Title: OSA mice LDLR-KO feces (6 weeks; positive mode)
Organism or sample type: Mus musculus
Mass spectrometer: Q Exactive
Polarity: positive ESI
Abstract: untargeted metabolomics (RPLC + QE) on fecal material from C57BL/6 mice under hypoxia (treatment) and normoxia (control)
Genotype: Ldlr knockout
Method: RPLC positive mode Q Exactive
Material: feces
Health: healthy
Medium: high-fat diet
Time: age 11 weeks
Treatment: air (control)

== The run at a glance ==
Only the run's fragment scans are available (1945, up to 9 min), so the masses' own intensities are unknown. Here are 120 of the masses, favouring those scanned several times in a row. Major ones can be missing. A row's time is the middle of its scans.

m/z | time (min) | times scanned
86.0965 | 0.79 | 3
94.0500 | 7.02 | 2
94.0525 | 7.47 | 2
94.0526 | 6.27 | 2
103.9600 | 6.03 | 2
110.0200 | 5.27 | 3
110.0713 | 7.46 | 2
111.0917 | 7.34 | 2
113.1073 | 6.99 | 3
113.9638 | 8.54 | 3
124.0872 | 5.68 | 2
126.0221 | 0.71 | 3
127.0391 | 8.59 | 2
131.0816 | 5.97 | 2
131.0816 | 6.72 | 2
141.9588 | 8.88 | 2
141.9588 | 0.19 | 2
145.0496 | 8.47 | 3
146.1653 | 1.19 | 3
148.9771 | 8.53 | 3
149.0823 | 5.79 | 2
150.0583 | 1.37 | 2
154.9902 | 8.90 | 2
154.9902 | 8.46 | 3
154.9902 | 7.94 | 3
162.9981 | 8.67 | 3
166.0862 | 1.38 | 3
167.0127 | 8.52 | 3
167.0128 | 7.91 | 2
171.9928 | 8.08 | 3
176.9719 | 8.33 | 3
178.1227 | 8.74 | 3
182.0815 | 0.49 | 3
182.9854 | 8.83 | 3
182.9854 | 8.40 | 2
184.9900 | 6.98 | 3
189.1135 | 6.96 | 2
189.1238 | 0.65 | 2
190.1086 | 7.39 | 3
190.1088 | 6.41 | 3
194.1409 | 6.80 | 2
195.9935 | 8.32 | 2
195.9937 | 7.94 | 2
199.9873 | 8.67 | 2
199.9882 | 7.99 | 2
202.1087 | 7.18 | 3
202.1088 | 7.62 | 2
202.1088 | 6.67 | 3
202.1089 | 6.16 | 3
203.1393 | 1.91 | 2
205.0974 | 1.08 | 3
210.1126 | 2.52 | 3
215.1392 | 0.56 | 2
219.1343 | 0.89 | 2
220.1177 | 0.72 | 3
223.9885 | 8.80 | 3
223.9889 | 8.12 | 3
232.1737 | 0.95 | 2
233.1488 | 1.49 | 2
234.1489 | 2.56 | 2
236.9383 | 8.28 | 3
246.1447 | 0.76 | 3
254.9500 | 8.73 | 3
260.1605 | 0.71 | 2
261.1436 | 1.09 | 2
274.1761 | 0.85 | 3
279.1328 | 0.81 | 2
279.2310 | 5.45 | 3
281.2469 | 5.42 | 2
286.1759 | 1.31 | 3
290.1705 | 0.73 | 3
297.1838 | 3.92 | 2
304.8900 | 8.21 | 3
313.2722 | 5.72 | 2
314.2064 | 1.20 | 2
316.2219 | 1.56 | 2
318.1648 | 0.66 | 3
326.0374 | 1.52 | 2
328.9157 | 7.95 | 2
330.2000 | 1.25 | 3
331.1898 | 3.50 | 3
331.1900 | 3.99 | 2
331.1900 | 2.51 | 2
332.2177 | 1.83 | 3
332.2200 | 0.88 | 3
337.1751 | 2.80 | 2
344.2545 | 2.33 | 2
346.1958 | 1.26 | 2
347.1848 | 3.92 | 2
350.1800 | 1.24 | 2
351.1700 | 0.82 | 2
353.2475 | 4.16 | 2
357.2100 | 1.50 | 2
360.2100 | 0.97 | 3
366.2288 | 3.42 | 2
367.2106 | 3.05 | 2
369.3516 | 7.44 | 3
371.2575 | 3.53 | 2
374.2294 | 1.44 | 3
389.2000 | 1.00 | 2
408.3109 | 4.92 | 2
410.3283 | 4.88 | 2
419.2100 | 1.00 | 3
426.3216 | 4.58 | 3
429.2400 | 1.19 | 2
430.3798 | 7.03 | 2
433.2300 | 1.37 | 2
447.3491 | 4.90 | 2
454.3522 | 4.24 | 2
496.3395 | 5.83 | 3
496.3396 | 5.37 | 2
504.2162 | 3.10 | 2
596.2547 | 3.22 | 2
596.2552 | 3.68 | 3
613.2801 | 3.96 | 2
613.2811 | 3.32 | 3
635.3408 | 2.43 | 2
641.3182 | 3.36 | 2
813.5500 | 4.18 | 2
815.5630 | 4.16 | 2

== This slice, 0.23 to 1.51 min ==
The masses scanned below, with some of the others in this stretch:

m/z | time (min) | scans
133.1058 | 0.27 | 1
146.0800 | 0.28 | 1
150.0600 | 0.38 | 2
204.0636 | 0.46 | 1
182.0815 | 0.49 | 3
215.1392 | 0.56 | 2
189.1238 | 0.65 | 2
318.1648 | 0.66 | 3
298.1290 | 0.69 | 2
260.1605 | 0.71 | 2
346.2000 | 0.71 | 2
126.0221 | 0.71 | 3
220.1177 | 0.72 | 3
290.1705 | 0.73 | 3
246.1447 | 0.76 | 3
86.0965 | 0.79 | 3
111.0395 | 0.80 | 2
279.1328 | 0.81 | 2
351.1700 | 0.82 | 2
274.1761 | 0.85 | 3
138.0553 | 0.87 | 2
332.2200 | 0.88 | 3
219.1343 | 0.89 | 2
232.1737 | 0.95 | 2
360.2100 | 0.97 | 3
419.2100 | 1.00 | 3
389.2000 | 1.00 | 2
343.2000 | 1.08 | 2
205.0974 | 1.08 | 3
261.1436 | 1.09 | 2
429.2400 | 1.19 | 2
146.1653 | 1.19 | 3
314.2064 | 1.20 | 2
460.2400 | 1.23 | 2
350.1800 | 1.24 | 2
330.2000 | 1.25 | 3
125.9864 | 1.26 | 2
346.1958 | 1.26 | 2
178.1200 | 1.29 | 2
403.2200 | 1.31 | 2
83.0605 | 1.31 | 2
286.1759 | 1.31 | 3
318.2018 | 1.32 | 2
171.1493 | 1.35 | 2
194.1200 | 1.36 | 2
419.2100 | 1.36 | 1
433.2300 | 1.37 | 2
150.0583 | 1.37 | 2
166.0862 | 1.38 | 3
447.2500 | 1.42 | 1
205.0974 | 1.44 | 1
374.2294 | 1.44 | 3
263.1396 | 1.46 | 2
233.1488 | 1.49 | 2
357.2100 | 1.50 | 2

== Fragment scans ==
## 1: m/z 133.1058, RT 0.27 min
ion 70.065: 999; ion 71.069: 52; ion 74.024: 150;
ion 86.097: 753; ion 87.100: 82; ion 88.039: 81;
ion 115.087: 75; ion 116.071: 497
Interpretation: C6H14NO2+; most likely C6H13NO2 as [M+H]+. No structure assigned. What was isolated is the M+1 isotope of that ion. Estimated probability 0.72.

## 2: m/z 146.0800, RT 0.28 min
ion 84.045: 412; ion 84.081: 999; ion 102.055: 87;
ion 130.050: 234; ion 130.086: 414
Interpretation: C6H12NO3+; most likely C6H11NO3 as [M+H]+. No structure assigned. Estimated probability 0.85.
Assigned peaks: m/z 84.045 C4H6NO+ (loss of C2H6O2); m/z 84.081 C5H10N+ (loss of CH2O3); m/z 102.055 C4H8NO2+ (loss of C2H4O); m/z 130.050 C5H8NO3+ (loss of CH4)

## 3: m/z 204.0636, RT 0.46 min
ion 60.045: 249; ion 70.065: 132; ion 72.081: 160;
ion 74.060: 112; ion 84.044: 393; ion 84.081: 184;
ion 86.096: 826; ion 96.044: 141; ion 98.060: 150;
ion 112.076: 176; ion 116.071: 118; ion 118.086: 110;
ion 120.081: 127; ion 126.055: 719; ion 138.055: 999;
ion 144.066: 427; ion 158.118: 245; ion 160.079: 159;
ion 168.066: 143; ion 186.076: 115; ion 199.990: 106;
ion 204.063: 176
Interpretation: Fragments with one fitting formula: 120.081 C8H10N+, 116.071 C5H10NO2+, 84.081 C5H10N+, 84.044 C4H6NO+, 74.060 C3H8NO+, 70.065 C4H8N+, 60.045 C2H6NO+. Often a marker: 84.081 (lysine or pipecolate immonium), 84.044 (glutamate or glutamine fragment); isomers are possible.

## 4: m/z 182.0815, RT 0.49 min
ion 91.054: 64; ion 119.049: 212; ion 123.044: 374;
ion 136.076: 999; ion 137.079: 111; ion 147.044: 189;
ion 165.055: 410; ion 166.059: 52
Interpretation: [M+H]+, C9H11NO3, NC(Cc1ccc(O)cc1)C(=O)O, Tyrosine [level 2].
Assigned peaks: m/z 91.054 C7H7+ (loss of C2H5NO3); m/z 119.049 C8H7O+ (loss of CH5NO2); m/z 123.044 C7H7O2+ (loss of C2H5NO); m/z 136.076 C8H10NO+ (loss of CH2O2); m/z 147.044 C9H7O2+ (loss of H2O + NH3); m/z 165.055 C9H9O3+ (loss of NH3)

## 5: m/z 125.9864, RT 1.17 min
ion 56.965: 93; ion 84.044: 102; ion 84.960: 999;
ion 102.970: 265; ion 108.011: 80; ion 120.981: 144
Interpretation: Probably not a sample metabolite as such: calcium adduct ion, CaC3H4NO2+. Estimated probability 0.65.

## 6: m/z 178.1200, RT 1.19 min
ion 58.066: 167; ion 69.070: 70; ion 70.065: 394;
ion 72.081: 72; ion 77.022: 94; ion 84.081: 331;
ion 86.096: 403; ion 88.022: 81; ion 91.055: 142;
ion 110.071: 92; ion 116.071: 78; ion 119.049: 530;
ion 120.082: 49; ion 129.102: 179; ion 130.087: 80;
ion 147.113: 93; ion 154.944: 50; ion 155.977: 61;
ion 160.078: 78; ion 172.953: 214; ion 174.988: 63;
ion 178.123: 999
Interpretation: C11H16NO+; most likely C11H15NO as [M+H]+. No structure assigned. Estimated probability 0.87.
Assigned peaks: m/z 58.066 C3H8N+; m/z 69.070 C5H9+; m/z 70.065 C4H8N+; m/z 72.081 C4H10N+; m/z 84.081 C5H10N+ (loss of C6H6O); m/z 86.096 C5H12N+ (loss of C6H4O); m/z 91.055 C7H7+ (loss of C4H9NO); m/z 119.049 C8H7O+ (loss of C3H9N); m/z 120.082 C8H10N+ (loss of C3H6O); m/z 178.123 C11H16NO+ precursor

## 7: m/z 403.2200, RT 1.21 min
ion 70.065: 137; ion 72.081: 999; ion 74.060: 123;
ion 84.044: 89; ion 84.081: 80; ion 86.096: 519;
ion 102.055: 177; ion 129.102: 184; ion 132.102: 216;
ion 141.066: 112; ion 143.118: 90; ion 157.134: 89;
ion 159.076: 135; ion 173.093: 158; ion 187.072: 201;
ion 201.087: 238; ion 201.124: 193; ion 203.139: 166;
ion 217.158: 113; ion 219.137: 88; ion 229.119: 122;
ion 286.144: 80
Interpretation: C17H31N4O7+; most likely C17H30N4O7 as [M+H]+. No structure assigned. A better scan would help confirm this. Estimated probability 0.87.
Assigned peaks: m/z 70.065 C4H8N+; m/z 72.081 C4H10N+; m/z 74.060 C3H8NO+; m/z 84.044 C4H6NO+; m/z 84.081 C5H10N+; m/z 86.096 C5H12N+; m/z 102.055 C4H8NO2+; m/z 129.102 C6H13N2O+; m/z 132.102 C6H14NO2+; m/z 141.066 C6H9N2O2+; m/z 143.118 C7H15N2O+; m/z 157.134 C8H17N2O+; m/z 159.076 C6H11N2O3+; m/z 173.093 C7H13N2O3+; m/z 187.072 C7H11N2O4+; m/z 201.087 C8H13N2O4+; m/z 201.124 C9H17N2O3+; m/z 203.139 C9H19N2O3+; m/z 217.158 C15H21O+; m/z 219.137 C14H19O2+; m/z 229.119 C10H17N2O4+

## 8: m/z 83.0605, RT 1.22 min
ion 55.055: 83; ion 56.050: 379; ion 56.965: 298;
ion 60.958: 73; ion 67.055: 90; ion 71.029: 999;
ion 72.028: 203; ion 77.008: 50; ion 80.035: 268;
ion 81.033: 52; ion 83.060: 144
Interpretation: Tentative composition C4H7N2+. A better scan would help confirm this. Some main peaks are unassigned, so the spectrum may be mixed.

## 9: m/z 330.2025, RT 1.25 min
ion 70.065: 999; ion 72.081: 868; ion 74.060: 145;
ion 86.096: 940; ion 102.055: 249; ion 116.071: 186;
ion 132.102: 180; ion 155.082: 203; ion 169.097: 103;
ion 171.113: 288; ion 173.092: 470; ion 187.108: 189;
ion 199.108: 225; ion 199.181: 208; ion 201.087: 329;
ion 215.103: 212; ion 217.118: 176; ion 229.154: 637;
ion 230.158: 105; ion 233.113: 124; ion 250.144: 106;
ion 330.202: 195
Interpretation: C15H28N3O5+; most likely C15H27N3O5 as [M+H]+. No structure assigned. Estimated probability 0.86.
Assigned peaks: m/z 70.065 C4H8N+; m/z 72.081 C4H10N+; m/z 74.060 C3H8NO+; m/z 86.096 C5H12N+; m/z 102.055 C4H8NO2+; m/z 116.071 C5H10NO2+; m/z 132.102 C6H14NO2+; m/z 155.082 C7H11N2O2+; m/z 169.097 C8H13N2O2+; m/z 171.113 C8H15N2O2+; m/z 173.092 C7H13N2O3+; m/z 187.108 C8H15N2O3+; m/z 199.108 C9H15N2O3+; m/z 199.181 C11H23N2O+; m/z 201.087 C8H13N2O4+; m/z 215.103 C9H15N2O4+; m/z 217.118 C9H17N2O4+; m/z 229.154 C11H21N2O3+; m/z 233.113 C9H17N2O5+ (loss of C6H11N); m/z 250.144 C14H20NO3+; m/z 330.202 C15H28N3O5+ precursor

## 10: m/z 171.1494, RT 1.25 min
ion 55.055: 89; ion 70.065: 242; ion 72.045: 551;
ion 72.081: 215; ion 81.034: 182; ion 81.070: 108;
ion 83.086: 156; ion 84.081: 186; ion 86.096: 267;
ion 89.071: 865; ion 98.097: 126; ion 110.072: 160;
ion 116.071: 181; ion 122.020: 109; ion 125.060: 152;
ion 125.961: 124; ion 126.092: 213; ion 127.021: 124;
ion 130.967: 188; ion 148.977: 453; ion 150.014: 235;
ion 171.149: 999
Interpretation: Tentative composition C9H19N2O+. Estimated probability 0.52.
Assigned peaks: m/z 55.055 C4H7+; m/z 70.065 C4H8N+; m/z 72.045 C3H6NO+ (loss of C6H13N); m/z 72.081 C4H10N+ (loss of C5H9NO); m/z 81.034 C5H5O+; m/z 81.070 C6H9+ (loss of C3H10N2O); m/z 83.086 C6H11+ (loss of C3H8N2O); m/z 84.081 C5H10N+ (loss of C4H9NO); m/z 86.096 C5H12N+ (loss of C4H7NO); m/z 89.071 C3H9N2O+ (loss of C6H10); m/z 98.097 C6H12N+ (loss of C3H7NO); m/z 126.092 C7H12NO+ (loss of C2H7N); m/z 171.149 C9H19N2O+ precursor

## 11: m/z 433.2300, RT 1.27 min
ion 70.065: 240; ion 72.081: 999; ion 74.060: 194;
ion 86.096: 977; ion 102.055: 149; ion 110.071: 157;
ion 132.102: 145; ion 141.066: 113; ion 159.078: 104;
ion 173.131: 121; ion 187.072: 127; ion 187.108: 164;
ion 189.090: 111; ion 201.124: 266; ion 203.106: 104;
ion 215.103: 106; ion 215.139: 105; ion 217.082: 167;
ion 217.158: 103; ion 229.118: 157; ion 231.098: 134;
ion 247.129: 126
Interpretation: C18H33N4O8+; most likely C18H32N4O8 as [M+H]+. No structure assigned. Estimated probability 0.89. Likely class: Polypeptides.
Assigned peaks: m/z 70.065 C4H8N+; m/z 72.081 C4H10N+; m/z 74.060 C3H8NO+; m/z 86.096 C5H12N+; m/z 102.055 C4H8NO2+; m/z 110.071 C5H8N3+; m/z 132.102 C6H14NO2+; m/z 141.066 C6H9N2O2+; m/z 159.078 C9H9N3+•; m/z 187.072 C7H11N2O4+; m/z 187.108 C8H15N2O3+; m/z 201.124 C9H17N2O3+; m/z 203.106 C13H15O2+; m/z 215.103 C9H15N2O4+; m/z 215.139 C10H19N2O3+; m/z 217.082 C8H13N2O5+; m/z 217.158 C15H21O+; m/z 229.118 C10H17N2O4+; m/z 231.098 C9H15N2O5+; m/z 247.129 C10H19N2O5+

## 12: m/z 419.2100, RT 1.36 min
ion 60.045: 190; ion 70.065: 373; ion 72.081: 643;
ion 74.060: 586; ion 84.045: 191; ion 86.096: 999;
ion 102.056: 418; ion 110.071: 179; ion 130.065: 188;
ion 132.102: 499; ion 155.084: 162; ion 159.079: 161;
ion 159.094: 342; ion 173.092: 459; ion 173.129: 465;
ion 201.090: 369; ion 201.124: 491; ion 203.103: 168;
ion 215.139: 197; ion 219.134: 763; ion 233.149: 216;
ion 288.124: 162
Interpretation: Tentative composition C17H31N4O8+. A better scan would help confirm this. Estimated probability 0.59.
Assigned peaks: m/z 60.045 C2H6NO+; m/z 70.065 C4H8N+; m/z 72.081 C4H10N+; m/z 74.060 C3H8NO+; m/z 84.045 C4H6NO+; m/z 86.096 C5H12N+; m/z 102.056 C4H8NO2+; m/z 110.071 C5H8N3+; m/z 130.065 C9H8N+; m/z 132.102 C6H14NO2+; m/z 159.079 C9H9N3+•; m/z 173.092 C7H13N2O3+; m/z 173.129 C8H17N2O2+; m/z 201.090 C13H13O2+; m/z 201.124 C9H17N2O3+; m/z 203.103 C8H15N2O4+; m/z 215.139 C10H19N2O3+; m/z 219.134 C9H19N2O4+; m/z 233.149 C10H21N2O4+; m/z 288.124 C16H18NO4+

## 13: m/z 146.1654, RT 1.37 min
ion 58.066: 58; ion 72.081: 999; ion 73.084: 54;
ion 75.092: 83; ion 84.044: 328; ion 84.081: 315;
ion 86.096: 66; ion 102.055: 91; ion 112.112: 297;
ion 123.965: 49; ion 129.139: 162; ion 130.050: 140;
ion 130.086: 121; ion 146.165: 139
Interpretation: C7H19N3, seen as [M+H]+; assigned to spermidine, NCCCCNCCCN.

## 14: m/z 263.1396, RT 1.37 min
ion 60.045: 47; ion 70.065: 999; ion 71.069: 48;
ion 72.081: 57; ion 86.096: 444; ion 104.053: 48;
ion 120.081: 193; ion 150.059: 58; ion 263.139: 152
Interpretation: [M+H]+ of C14H18N2O3; a weak lead is Prolylyphenylalanine, O=C(O)C(Cc1ccccc1)NC(=O)C1CCCN1 or something close to it. Estimated probability 0.68.
Assigned peaks: m/z 60.045 C2H6NO+; m/z 70.065 C4H8N+; m/z 72.081 C4H10N+; m/z 86.096 C5H12N+; m/z 120.081 C8H10N+; m/z 263.139 C14H19N2O3+ precursor

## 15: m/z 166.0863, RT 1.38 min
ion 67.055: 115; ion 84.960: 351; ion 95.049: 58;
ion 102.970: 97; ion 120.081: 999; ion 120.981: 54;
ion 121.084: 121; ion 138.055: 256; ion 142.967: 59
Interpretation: [M+H]+ of C9H11NO2, probably Phenylalanine, NC(Cc1ccccc1)C(=O)O. Estimated probability 0.71.
Structure candidates for C9H11NO2 [M+H]+, most likely first: Phenylalanine, NC(Cc1ccccc1)C(=O)O, p=71%; 2-amino-2-cyclohepta-2,4,6-trien-1-ylacetic acid, NC(C(=O)O)C1C=CC=CC=C1, p=4%; none of these, p=25%
Assigned peaks: m/z 67.055 C5H7+ (loss of C4H5NO2); m/z 95.049 C6H7O+ (loss of C3H5NO); m/z 120.081 C8H10N+ phenylalanine immonium; m/z 138.055 C7H8NO2+ (loss of C2H4)

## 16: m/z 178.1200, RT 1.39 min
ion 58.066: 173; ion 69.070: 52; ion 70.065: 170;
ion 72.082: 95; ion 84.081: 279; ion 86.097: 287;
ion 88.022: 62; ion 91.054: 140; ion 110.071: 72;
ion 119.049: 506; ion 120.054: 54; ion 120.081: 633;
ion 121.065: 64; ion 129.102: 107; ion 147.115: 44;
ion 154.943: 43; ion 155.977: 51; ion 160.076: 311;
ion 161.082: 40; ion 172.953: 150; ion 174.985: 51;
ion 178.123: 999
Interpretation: C11H16NO+; most likely C11H15NO as [M+H]+. No structure assigned. Estimated probability 0.85.
Assigned peaks: m/z 58.066 C3H8N+; m/z 69.070 C5H9+; m/z 70.065 C4H8N+; m/z 72.082 C4H10N+; m/z 84.081 C5H10N+ (loss of C6H6O); m/z 86.097 C5H12N+ (loss of C6H4O); m/z 91.054 C7H7+ (loss of C4H9NO); m/z 119.049 C8H7O+ (loss of C3H9N); m/z 120.081 C8H10N+ (loss of C3H6O); m/z 121.065 C8H9O+ (loss of C3H7N); m/z 178.123 C11H16NO+ precursor

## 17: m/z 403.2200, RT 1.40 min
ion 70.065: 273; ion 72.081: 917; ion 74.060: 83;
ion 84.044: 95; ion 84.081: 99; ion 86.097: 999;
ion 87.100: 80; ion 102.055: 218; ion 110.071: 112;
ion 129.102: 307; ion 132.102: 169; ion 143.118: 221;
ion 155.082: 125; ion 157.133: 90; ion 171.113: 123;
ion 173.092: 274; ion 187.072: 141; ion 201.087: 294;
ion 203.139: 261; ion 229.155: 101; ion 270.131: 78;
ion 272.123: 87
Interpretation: C17H31N4O7+; most likely C17H30N4O7 as [M+H]+. No structure assigned. Estimated probability 0.89.
Assigned peaks: m/z 70.065 C4H8N+; m/z 72.081 C4H10N+; m/z 74.060 C3H8NO+; m/z 84.044 C4H6NO+; m/z 84.081 C5H10N+; m/z 86.097 C5H12N+; m/z 102.055 C4H8NO2+; m/z 110.071 C5H8N3+; m/z 129.102 C6H13N2O+; m/z 132.102 C6H14NO2+; m/z 143.118 C7H15N2O+; m/z 155.082 C7H11N2O2+; m/z 157.133 C8H17N2O+; m/z 171.113 C8H15N2O2+; m/z 173.092 C7H13N2O3+; m/z 187.072 C7H11N2O4+; m/z 201.087 C8H13N2O4+; m/z 203.139 C9H19N2O3+; m/z 229.155 C11H21N2O3+; m/z 270.131 C8H20N3O7+; m/z 272.123 C11H18N3O5+

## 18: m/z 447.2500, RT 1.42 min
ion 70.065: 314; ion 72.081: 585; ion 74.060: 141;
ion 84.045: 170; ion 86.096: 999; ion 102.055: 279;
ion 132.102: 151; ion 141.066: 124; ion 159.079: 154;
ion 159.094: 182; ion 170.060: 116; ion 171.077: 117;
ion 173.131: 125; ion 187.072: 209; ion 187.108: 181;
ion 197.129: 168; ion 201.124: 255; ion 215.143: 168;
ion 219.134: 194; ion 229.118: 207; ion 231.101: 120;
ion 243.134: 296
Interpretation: Fragments with one fitting formula: 102.055 C4H8NO2+, 86.096 C5H12N+, 84.045 C4H6NO+, 74.060 C3H8NO+, 72.081 C4H10N+, 70.065 C4H8N+. Often a marker: 86.096 (leucine or isoleucine immonium), 84.045 (glutamate or glutamine fragment), 70.065 (proline immonium); isomers are possible.

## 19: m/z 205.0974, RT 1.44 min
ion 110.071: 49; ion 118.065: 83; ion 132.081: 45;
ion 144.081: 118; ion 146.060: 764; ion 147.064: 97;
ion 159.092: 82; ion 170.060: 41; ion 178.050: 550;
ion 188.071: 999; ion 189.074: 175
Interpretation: [M+H]+ of C11H12N2O2, probably Tryptophan, NC(Cc1c[nH]c2ccccc12)C(=O)O. Estimated probability 0.88. Likely class: Indoles and derivatives.
Structure candidates for C11H12N2O2 [M+H]+, most likely first: Tryptophan, NC(Cc1c[nH]c2ccccc12)C(=O)O, p=88%; none of these, p=12%
Assigned peaks: m/z 118.065 C8H8N+ from *c1c[nH]c2ccccc12; m/z 132.081 C9H10N+ from *Cc1c[nH]c2ccccc12; m/z 144.081 C10H10N+ (loss of CH3NO2); m/z 146.060 C9H8NO+ (loss of C2H5NO); m/z 159.092 C10H11N2+ tryptophan immonium; m/z 170.060 C11H8NO+ (loss of H2O + NH3); m/z 188.071 C11H10NO2+ (loss of NH3)

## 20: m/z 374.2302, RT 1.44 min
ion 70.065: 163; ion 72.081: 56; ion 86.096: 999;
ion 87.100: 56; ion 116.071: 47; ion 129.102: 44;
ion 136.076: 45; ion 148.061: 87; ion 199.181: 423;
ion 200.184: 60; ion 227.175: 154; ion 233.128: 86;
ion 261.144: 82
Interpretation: [M+H]+ of C17H31N3O6; a weak lead is Ile-Ile-Glu, CCC(C)C(N)C(=O)NC(C(=O)NC(CCC(=O)O)C(=O)O)C(C)CC or something close to it. Estimated probability 0.51.
Structure candidates for C17H31N3O6 [M+H]+, most likely first: Ile-Ile-Glu, CCC(C)C(N)C(=O)NC(C(=O)NC(CCC(=O)O)C(=O)O)C(C)CC, p=16%; Leu-Leu-Glu, CC(C)CC(N)C(=O)NC(CC(C)C)C(=O)NC(CCC(=O)O)C(=O)O, p=10%; Ile-Leu-Glu, CCC(C)C(N)C(=O)NC(CC(C)C)C(=O)NC(CCC(=O)O)C(=O)O, p=7%; Leu-Ile-Glu, CCC(C)C(NC(=O)C(N)CC(C)C)C(=O)NC(CCC(=O)O)C(=O)O, p=5%; none of these, p=62%
Assigned peaks: m/z 70.065 C4H8N+; m/z 72.081 C4H10N+; m/z 86.096 C5H12N+; m/z 116.071 C5H10NO2+; m/z 129.102 C6H13N2O+; m/z 136.076 C8H10NO+; m/z 148.061 C5H10NO4+; m/z 199.181 C11H23N2O+; m/z 227.175 C12H23N2O2+; m/z 261.144 C11H21N2O5+

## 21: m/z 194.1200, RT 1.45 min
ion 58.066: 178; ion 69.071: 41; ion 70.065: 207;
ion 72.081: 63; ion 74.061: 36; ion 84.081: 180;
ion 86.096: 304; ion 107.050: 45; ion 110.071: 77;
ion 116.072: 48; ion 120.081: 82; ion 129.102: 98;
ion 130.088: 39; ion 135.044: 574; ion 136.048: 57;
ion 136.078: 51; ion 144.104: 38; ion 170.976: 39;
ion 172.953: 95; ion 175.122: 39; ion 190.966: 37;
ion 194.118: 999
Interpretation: Fragments with one fitting formula: 107.050 C7H7O+, 86.096 C5H12N+, 74.061 C3H8NO+, 72.081 C4H10N+, 69.071 C5H9+, 58.066 C3H8N+. Often a marker: 86.096 (leucine or isoleucine immonium); isomers are possible.

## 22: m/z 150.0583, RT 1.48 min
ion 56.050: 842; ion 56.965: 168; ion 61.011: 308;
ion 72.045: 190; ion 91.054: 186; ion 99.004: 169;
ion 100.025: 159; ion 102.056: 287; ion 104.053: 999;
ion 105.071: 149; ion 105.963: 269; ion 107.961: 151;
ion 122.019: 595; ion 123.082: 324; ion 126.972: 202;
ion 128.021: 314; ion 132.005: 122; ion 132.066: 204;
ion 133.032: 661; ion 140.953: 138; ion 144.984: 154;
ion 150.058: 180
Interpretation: [M+H]+ of C5H11NO2S, probably Methionine, CSCCC(N)C(=O)O.

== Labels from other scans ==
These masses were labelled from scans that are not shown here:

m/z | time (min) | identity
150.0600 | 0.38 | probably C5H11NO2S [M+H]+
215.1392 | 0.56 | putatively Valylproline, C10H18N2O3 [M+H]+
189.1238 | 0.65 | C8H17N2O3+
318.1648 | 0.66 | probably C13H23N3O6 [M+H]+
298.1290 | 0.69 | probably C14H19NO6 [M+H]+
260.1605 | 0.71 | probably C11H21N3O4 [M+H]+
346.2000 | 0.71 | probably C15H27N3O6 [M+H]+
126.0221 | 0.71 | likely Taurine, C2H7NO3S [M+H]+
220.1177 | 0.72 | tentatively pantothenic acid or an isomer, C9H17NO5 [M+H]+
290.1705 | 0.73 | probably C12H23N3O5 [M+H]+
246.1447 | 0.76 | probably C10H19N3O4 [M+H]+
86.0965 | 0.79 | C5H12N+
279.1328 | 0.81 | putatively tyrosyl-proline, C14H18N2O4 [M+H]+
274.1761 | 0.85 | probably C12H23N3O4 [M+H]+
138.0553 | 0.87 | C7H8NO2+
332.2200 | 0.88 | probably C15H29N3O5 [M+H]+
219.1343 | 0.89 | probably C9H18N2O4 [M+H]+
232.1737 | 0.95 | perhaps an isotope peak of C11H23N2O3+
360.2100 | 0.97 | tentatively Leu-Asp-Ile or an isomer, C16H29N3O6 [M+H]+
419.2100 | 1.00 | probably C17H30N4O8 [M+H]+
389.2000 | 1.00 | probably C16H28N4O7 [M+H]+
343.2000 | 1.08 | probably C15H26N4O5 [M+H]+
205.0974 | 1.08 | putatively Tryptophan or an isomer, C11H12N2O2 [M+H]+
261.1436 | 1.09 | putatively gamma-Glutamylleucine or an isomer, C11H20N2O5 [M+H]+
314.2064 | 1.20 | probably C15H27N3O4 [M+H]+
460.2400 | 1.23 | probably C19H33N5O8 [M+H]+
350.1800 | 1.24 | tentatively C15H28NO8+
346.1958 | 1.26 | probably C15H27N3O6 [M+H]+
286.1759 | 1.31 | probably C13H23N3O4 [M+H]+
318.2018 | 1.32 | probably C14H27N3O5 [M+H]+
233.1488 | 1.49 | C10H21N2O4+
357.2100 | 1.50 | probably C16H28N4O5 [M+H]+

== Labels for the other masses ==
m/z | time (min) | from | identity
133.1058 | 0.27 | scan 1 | perhaps an isotope peak of C6H14NO2+
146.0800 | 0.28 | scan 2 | probably C6H11NO3 [M+H]+
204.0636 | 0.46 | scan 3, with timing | probably [M+Na]+ of the molecule that gives 182.0815 (putatively Tyrosine)
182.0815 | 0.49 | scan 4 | putatively Tyrosine, C9H11NO3 [M+H]+
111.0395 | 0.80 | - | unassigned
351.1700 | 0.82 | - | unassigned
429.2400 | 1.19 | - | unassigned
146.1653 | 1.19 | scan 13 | likely spermidine, C7H19N3 [M+H]+
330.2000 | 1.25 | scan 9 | probably C15H27N3O5 [M+H]+
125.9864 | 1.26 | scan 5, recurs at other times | probably a calcium adduct ion (perhaps background, or a peak's tail)
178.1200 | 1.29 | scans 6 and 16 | probably C11H15NO [M+H]+
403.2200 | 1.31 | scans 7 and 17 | probably C17H30N4O7 [M+H]+
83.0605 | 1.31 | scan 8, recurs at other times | tentatively C4H7N2+ (the spectrum may be mixed) (perhaps background, or a peak's tail)
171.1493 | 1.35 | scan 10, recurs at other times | tentatively C9H19N2O+ (perhaps background, or a peak's tail)
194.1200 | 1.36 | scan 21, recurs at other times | unassigned (perhaps background, or a peak's tail)
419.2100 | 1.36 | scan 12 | tentatively C17H31N4O8+
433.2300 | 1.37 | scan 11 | probably C18H32N4O8 [M+H]+
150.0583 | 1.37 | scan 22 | likely Methionine, C5H11NO2S [M+H]+
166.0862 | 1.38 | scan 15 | likely Phenylalanine, C9H11NO2 [M+H]+
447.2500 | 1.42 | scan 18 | unassigned
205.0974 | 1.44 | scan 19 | likely Tryptophan, C11H12N2O2 [M+H]+
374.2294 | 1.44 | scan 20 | tentatively Ile-Ile-Glu or an isomer, C17H31N3O6 [M+H]+
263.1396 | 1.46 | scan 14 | tentatively Prolylyphenylalanine or an isomer, C14H18N2O3 [M+H]+

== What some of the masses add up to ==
- At 0.49 min, 2 masses probably come from one molecule, putatively Tyrosine (C9H11NO3): 182.0815 [M+H]+ and 204.0636 [M+Na]+.